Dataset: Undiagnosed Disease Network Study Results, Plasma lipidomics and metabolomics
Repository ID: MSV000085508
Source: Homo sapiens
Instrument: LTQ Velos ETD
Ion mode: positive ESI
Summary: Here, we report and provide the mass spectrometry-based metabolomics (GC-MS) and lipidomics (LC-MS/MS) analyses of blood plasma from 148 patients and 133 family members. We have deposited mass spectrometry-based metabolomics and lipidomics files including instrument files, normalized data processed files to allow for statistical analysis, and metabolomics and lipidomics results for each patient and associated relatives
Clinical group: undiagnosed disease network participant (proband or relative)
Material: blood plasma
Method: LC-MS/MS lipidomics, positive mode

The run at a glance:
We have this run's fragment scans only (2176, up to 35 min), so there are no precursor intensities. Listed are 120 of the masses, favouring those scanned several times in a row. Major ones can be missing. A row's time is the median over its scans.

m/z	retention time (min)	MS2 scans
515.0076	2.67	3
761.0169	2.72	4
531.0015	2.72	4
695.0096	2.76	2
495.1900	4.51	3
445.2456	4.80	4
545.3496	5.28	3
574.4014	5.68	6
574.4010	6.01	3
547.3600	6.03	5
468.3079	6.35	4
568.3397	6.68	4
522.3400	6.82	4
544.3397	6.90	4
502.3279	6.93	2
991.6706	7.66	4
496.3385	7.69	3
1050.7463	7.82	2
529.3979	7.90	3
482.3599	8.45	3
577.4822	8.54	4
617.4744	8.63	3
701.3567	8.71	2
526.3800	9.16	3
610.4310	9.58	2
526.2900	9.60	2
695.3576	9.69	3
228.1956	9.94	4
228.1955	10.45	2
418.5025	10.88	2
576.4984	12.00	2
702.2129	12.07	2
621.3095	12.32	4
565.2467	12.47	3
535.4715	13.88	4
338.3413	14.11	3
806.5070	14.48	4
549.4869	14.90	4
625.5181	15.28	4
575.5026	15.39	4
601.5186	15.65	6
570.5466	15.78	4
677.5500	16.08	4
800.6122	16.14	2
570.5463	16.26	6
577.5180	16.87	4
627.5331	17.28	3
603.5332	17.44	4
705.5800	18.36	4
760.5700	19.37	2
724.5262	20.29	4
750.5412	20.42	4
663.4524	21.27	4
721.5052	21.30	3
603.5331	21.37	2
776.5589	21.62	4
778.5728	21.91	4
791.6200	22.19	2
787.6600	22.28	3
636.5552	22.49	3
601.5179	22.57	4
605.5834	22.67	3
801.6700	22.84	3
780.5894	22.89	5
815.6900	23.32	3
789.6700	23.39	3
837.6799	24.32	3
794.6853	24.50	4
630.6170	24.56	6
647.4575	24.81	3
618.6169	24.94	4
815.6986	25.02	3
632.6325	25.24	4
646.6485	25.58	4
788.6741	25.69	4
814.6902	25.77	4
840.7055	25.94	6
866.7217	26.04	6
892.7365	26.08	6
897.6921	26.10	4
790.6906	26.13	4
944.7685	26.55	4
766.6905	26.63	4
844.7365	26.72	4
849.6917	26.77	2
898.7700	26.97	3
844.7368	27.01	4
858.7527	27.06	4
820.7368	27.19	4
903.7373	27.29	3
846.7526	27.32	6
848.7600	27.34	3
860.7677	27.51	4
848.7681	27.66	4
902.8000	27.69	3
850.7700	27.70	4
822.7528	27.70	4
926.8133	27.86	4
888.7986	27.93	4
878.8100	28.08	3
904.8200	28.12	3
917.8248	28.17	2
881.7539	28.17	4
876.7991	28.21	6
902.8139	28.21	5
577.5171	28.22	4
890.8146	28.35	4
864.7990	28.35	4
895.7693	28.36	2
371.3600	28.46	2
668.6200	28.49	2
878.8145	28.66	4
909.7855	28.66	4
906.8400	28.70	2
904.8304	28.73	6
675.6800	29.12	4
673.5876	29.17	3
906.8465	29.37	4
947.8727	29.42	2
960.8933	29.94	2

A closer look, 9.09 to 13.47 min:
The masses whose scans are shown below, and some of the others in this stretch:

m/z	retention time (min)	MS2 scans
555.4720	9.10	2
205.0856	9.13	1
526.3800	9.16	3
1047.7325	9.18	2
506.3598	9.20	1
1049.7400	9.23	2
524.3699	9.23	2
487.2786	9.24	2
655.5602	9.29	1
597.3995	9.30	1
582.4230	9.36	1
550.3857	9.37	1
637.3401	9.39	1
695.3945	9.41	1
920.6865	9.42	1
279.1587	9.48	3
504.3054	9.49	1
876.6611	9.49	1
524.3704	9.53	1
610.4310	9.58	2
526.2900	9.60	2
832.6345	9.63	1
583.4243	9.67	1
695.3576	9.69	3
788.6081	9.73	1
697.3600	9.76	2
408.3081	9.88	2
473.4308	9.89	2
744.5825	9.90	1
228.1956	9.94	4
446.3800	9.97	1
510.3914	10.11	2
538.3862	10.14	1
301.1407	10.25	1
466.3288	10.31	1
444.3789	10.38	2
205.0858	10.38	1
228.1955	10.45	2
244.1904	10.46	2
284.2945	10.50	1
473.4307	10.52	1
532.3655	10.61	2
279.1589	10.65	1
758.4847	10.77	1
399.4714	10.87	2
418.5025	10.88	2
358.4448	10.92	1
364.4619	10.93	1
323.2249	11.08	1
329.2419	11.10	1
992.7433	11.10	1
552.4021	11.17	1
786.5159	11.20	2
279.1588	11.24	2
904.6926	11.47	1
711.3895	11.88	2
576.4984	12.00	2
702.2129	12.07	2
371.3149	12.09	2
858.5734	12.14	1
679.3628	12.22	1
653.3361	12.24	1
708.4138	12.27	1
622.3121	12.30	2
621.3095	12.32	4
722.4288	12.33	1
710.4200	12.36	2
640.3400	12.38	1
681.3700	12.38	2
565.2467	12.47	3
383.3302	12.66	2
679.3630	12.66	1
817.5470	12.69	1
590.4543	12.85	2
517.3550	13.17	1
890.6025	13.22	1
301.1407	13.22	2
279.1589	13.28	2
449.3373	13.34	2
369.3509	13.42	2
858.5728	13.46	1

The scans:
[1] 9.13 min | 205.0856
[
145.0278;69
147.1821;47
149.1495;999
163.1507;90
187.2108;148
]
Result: Best ion formula, uncertain: C12H13O3+. A better scan would help confirm this. Some main peaks are unassigned, so the spectrum may be mixed.

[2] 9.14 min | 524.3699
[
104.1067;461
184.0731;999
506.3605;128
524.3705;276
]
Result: Level 3: LPC 18:0 | C26H54NO7P | [M+H]+. Branching and the place of the chain on the backbone are not determined.
Fragment ions: 524.3705 precursor; 506.3605 C26H53NO6P+ loss of H2O; 184.0731 C5H15NO4P+; 104.1067 C5H14NO+

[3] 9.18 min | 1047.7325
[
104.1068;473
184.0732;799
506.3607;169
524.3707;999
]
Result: Appears at about the same time as scan 2, and together they fit one molecule, C26H54NO7P, as [M+H]+ there and [2M+H]+ here. So this ion is probably C52H109N2O14P2+.
Fragment ions: 184.0732 C5H15NO4P+; 104.1068 C5H14NO+

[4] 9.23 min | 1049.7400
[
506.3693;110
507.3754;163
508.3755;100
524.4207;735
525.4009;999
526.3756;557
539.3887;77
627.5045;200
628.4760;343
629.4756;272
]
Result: The ion is C52H109N2O14P2+. The selected precursor is its M+2 isotope peak.

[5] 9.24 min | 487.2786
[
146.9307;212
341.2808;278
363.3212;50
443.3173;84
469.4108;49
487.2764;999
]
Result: Best ion formula, uncertain: C23H45NaO7P+. A better scan would help confirm this.

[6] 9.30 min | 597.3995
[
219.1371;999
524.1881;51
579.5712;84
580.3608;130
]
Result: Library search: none. Formula candidates: C33H57O9+, score 0.21.

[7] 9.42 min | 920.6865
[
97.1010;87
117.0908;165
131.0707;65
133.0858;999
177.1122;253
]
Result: C46H98NO16+; most likely C46H94O16 as [M+NH4]+. No structure assigned. (p = 0.80).
Ranked candidates for C46H94O16 [M+NH4]+: CCCCCCCCCCCCCCCCOCCOCCOCCOCCOCCOCCOCCOCCOCCOCCOCCOCCOCCOCCOCCO (0.45); none of these (0.55)
Fragment ions: 177.1122 C8H17O4+; 133.0858 C6H13O3+; 131.0707 C6H11O3+; 117.0908 C6H13O2+; 97.1010 C7H13+

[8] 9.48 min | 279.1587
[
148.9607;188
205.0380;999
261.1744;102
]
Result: The ion is C16H23O4+. A better scan would help confirm this. Some main peaks are unassigned, so the spectrum may be mixed.

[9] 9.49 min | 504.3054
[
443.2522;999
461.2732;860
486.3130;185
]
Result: The ion is C23H48NNaO7P+. A better scan would help confirm this. Some main peaks are unassigned, so the spectrum may be mixed.

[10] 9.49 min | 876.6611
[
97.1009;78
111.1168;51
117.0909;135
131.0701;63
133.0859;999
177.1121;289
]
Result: C44H94NO15+; most likely C44H90O15 as [M+NH4]+. No structure assigned. (p = 0.84). Class: Organooxygen compounds.
Ranked candidates for C44H90O15 [M+NH4]+: CCCCCCCCCCCCCCCCOCCOCCOCCOCCOCCOCCOCCOCCOCCOCCOCCOCCOCCOCCO (0.48); none of these (0.52)
Fragment ions: 177.1121 C8H17O4+; 133.0859 C6H13O3+; 131.0701 C6H11O3+; 117.0909 C6H13O2+; 111.1168 C8H15+; 97.1009 C7H13+

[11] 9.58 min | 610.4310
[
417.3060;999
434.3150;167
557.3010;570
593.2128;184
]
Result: Best ion formula, uncertain: C34H60NO8+. A better scan would help confirm this.

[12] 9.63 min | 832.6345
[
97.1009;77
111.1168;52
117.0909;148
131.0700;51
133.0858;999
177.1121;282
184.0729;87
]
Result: [M+NH4]+ of C42H86O14; a weak lead is CCCCCCCCCCCCCCCCOCCOCCOCCOCCOCCOCCOCCOCCOCCOCCOCCOCCOCCO or something close to it. (p = 0.55). Class: Organooxygen compounds.
Fragment ions: 177.1121 C8H17O4+; 133.0858 C6H13O3+; 131.0700 C6H11O3+; 117.0909 C6H13O2+; 111.1168 C8H15+; 97.1009 C7H13+

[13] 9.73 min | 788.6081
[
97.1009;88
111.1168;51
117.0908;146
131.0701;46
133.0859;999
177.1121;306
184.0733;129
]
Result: [M+NH4]+ of C40H82O13; a weak lead is CCCCCCCCCCCCCCCCOCCOCCOCCOCCOCCOCCOCCOCCOCCOCCOCCOCCO or something close to it. (p = 0.58). Class: Organooxygen compounds.
Fragment ions: 177.1121 C8H17O4+; 133.0859 C6H13O3+; 131.0701 C6H11O3+; 117.0908 C6H13O2+; 111.1168 C8H15+; 97.1009 C7H13+

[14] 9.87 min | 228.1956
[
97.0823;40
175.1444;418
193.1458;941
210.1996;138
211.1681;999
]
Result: The ion is C13H26NO2+. A better scan would help confirm this.

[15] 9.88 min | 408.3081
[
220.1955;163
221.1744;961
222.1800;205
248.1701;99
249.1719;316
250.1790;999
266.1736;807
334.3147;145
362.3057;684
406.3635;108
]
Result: Best ion formula, uncertain: C22H43NNaO4+. Another ion of the same compound would help confirm this.

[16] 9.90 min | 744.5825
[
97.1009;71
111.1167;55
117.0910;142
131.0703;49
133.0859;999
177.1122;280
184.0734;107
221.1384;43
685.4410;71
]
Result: [M+NH4]+ of C38H78O12; a weak lead is CCCCCCCCCCCCCCCCOCCOCCOCCOCCOCCOCCOCCOCCOCCOCCOCCO or something close to it. (p = 0.56). Class: Organooxygen compounds. A better scan would help confirm this.
Fragment ions: 221.1384 C10H21O5+; 177.1122 C8H17O4+; 133.0859 C6H13O3+; 131.0703 C6H11O3+; 117.0910 C6H13O2+; 111.1167 C8H15+; 97.1009 C7H13+

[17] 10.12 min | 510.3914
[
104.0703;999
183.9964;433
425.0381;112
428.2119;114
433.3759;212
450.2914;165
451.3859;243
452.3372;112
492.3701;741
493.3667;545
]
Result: Best ion formula, uncertain: C26H57NO6P+.

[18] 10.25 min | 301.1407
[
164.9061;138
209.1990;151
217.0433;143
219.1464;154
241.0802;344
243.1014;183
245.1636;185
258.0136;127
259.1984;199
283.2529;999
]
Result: The ion is C16H22NaO4+. Another ion of the same compound would help confirm this. Some main peaks are unassigned, so the spectrum may be mixed.

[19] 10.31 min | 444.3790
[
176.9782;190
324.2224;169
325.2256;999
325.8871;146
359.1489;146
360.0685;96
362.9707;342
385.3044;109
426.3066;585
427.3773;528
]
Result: Reads as siloxane background ion. A better scan would help confirm this. (p = 0.93)

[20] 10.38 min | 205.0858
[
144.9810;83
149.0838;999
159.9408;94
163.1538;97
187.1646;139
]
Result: Best ion formula, uncertain: C12H13O3+. A better scan would help confirm this. Some main peaks are unassigned, so the spectrum may be mixed.

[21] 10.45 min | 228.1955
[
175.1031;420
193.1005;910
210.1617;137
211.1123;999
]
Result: The ion is C13H26NO2+. A better scan would help confirm this. Some main peaks are unassigned, so the spectrum may be mixed.

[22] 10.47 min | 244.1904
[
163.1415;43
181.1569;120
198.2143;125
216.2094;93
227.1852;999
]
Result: The ion is C13H26NO3+. A better scan would help confirm this. Some main peaks are unassigned, so the spectrum may be mixed.

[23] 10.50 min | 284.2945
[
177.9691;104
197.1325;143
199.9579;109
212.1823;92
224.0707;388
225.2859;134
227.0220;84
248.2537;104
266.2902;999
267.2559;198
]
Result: Best ion formula, uncertain: C18H38NO+. Some main peaks are unassigned, so the spectrum may be mixed.

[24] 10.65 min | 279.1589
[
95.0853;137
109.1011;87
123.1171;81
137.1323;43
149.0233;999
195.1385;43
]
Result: [M+H]+ of C16H22O4; a weak lead is Dibutyl phthalate, CCCCOC(=O)c1ccccc1C(=O)OCCCC or something close to it. (p = 0.51). Class: Benzene and substituted derivatives.
Fragment ions: 195.1385 C12H19O2+ loss of C4H4O2; 149.0233 C8H5O3+; 137.1323 C10H17+; 123.1171 C9H15+; 109.1011 C8H13+; 95.0853 C7H11+

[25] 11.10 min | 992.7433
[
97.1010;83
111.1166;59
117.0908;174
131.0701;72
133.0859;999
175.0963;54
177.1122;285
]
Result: C50H106NO17+; most likely C50H102O17 as [M+NH4]+. No structure assigned. (p = 0.89).
Ranked candidates for C50H102O17 [M+NH4]+: CCCCCCCCCCCCCCCCCCOCCOCCOCCOCCOCCOCCOCCOCCOCCOCCOCCOCCOCCOCCOCCOCCO (0.50); CC(C)CCCCCCCCCCCCCCCOCCOCCOCCOCCOCCOCCOCCOCCOCCOCCOCCOCCOCCOCCOCCOCCO (0.05); none of these (0.45)
Fragment ions: 177.1122 C8H17O4+; 175.0963 C8H15O4+; 133.0859 C6H13O3+; 131.0701 C6H11O3+; 117.0908 C6H13O2+; 111.1166 C8H15+; 97.1010 C7H13+

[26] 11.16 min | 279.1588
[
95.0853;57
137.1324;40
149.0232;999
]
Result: [M+H]+ of C16H22O4; a weak lead is Dibutyl phthalate, CCCCOC(=O)c1ccccc1C(=O)OCCCC or something close to it. (p = 0.51). Class: Benzene and substituted derivatives.
Fragment ions: 149.0232 C8H5O3+; 137.1324 C10H17+; 95.0853 C7H11+

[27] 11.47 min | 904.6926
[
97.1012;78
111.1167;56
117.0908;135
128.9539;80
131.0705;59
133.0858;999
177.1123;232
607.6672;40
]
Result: [M+NH4]+ of C46H94O15; a weak lead is CCCCCCCCCCCCCCCCCCOCCOCCOCCOCCOCCOCCOCCOCCOCCOCCOCCOCCOCCOCCO or something close to it. (p = 0.58).
Fragment ions: 177.1123 C8H17O4+; 133.0858 C6H13O3+; 131.0705 C6H11O3+; 117.0908 C6H13O2+; 111.1167 C8H15+; 97.1012 C7H13+

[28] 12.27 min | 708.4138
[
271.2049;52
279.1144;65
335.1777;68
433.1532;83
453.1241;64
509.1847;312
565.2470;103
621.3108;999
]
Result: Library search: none. Formula candidates: C38H64NO7P2+, score 0.31.

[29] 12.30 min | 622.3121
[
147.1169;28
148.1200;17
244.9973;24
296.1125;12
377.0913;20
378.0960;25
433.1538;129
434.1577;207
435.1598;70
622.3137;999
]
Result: Best ion formula, uncertain: C33H51O7P2+. The selected precursor is its M+1 isotope peak.

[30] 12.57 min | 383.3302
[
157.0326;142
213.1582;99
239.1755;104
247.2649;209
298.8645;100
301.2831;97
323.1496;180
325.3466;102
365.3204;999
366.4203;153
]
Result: C27H43O+; most likely C27H42O as [M+H]+. No structure assigned. (p = 0.84). Class: Steroids and steroid derivatives.
Ranked candidates: 7-dehydrodesmosterol, CC(C)=CCCC(C)C1CCC2C3=CC=C4CC(O)CCC4(C)C3CCC21C as [M+H]+ (0.35); cholesta-5,7-dien-3beta,25-diol, CC(CCCC(C)(C)O)C1CCC2C3=CC=C4CC(O)CCC4(C)C3CCC21C as [M+H-H2O]+ (0.09); CC(C)CCCC(C)C1CCC2C3=CC=C4CC(O)CCC4(C)C3=CCC21C as [M+H]+ (0.06); none of these (0.50)
Fragment ions: 365.3204 C27H41+ loss of H2O

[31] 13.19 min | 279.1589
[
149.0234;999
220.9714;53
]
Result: C16H23O4+; most likely C16H22O4 as [M+H]+. No structure assigned. (p = 0.89).
Fragment ions: 149.0234 C8H5O3+

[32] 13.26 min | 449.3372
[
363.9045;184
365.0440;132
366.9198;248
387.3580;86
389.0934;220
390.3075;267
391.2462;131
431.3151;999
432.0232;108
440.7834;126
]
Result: Best ion formula, uncertain: C26H45N2O4+. A better scan would help confirm this. Some main peaks are unassigned, so the spectrum may be mixed.

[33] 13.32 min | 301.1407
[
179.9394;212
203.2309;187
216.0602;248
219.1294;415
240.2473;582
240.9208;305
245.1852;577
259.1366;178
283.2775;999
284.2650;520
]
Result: The ion is C16H22NaO4+. Another ion of the same compound would help confirm this. Some main peaks are unassigned, so the spectrum may be mixed.

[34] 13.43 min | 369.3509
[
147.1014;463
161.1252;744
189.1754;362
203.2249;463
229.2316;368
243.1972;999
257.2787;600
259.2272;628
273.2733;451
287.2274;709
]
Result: The ion is C27H45+. A better scan would help confirm this. Some main peaks are unassigned, so the spectrum may be mixed.

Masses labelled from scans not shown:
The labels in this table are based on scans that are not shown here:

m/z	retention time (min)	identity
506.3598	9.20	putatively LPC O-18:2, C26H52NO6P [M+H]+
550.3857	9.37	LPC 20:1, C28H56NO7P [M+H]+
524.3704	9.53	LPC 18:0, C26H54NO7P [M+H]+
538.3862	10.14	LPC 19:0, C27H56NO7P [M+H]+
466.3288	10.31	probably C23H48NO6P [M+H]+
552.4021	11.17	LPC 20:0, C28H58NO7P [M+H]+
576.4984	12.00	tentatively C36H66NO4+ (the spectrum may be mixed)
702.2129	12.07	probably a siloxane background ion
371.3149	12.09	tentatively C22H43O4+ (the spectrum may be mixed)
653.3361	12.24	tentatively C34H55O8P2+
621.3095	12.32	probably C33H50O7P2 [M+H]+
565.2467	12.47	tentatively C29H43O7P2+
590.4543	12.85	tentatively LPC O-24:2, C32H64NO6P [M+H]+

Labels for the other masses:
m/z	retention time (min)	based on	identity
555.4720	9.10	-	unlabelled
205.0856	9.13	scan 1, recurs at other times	tentatively C12H13O3+ (the spectrum may be mixed) (perhaps background, or a peak's tail)
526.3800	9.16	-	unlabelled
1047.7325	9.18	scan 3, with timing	probably [2M+H]+ of the molecule that gives 524.3699 (LPC 18:0)
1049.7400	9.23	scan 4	perhaps an isotope peak of C52H109N2O14P2+
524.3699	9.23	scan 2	LPC 18:0, C26H54NO7P [M+H]+
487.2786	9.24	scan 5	tentatively C23H45NaO7P+
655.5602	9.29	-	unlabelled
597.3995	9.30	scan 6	unlabelled
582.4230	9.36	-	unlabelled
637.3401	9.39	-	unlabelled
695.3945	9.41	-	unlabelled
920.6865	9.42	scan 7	probably C46H94O16 [M+NH4]+
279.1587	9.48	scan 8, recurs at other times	probably C16H23O4+ (the spectrum may be mixed) (perhaps background, or a peak's tail)
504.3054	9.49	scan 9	probably C23H48NNaO7P+ (the spectrum may be mixed)
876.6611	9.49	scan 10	probably C44H90O15 [M+NH4]+
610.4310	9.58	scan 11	tentatively C34H60NO8+
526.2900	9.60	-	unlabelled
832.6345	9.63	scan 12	tentatively CCCCCCCCCCCCCCCCOCCOCCOCCOCCOCCOCCOCCOCCOCCOCCOCCOCCOCCO or an isomer, C42H86O14 [M+NH4]+, usually a lab contaminant
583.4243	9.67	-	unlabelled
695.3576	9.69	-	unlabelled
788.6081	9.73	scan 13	tentatively CCCCCCCCCCCCCCCCOCCOCCOCCOCCOCCOCCOCCOCCOCCOCCOCCOCCO or an isomer, C40H82O13 [M+NH4]+, usually a lab contaminant
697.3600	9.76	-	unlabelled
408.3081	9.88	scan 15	tentatively C22H43NNaO4+
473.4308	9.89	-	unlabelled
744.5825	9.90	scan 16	tentatively CCCCCCCCCCCCCCCCOCCOCCOCCOCCOCCOCCOCCOCCOCCOCCOCCO or an isomer, C38H78O12 [M+NH4]+, usually a lab contaminant
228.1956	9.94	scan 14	probably C13H26NO2+
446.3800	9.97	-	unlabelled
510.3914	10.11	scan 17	tentatively C26H57NO6P+
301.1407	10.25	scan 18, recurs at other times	probably C16H22NaO4+ (the spectrum may be mixed) (perhaps background, or a peak's tail)
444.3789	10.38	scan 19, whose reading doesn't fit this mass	unlabelled
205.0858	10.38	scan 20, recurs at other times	tentatively C12H13O3+ (the spectrum may be mixed) (perhaps background, or a peak's tail)
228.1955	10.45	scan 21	probably C13H26NO2+ (the spectrum may be mixed)
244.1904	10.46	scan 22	probably C13H26NO3+ (the spectrum may be mixed)
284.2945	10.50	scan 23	tentatively C18H38NO+ (the spectrum may be mixed)
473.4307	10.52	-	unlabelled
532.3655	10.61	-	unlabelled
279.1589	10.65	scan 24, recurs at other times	tentatively Dibutyl phthalate or an isomer, C16H22O4 [M+H]+, usually a lab contaminant (perhaps background, or a peak's tail)
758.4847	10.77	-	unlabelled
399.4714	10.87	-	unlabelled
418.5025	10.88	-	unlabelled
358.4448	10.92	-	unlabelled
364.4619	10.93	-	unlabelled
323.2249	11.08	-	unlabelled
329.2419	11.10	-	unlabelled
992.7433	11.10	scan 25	probably C50H102O17 [M+NH4]+
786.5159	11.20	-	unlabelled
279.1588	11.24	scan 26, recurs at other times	tentatively Dibutyl phthalate or an isomer, C16H22O4 [M+H]+, usually a lab contaminant (perhaps background, or a peak's tail)
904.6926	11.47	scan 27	tentatively CCCCCCCCCCCCCCCCCCOCCOCCOCCOCCOCCOCCOCCOCCOCCOCCOCCOCCOCCOCCO or an isomer, C46H94O15 [M+NH4]+, usually a lab contaminant
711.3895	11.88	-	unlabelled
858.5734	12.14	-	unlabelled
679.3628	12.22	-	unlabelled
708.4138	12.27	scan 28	unlabelled
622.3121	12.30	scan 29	perhaps an isotope peak of C33H51O7P2+
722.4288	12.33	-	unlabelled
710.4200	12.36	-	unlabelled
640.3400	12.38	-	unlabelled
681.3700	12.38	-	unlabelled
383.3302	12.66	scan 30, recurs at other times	probably C27H42O [M+H]+ (perhaps background, or a peak's tail)
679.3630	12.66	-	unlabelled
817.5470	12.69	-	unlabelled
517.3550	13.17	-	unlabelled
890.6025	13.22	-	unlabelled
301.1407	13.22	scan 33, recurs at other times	probably C16H22NaO4+ (the spectrum may be mixed) (perhaps background, or a peak's tail)
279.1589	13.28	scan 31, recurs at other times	probably C16H22O4 [M+H]+ (perhaps background, or a peak's tail)
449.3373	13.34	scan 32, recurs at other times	tentatively C26H45N2O4+ (the spectrum may be mixed) (perhaps background, or a peak's tail)
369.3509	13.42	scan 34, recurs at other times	probably C27H45+ (the spectrum may be mixed) (perhaps background, or a peak's tail)
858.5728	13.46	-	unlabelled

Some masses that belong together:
- At 9.23 min, 2 masses probably come from one molecule, LPC 18:0 (C26H54NO7P): 524.3699 [M+H]+ and 1047.7325 [2M+H]+.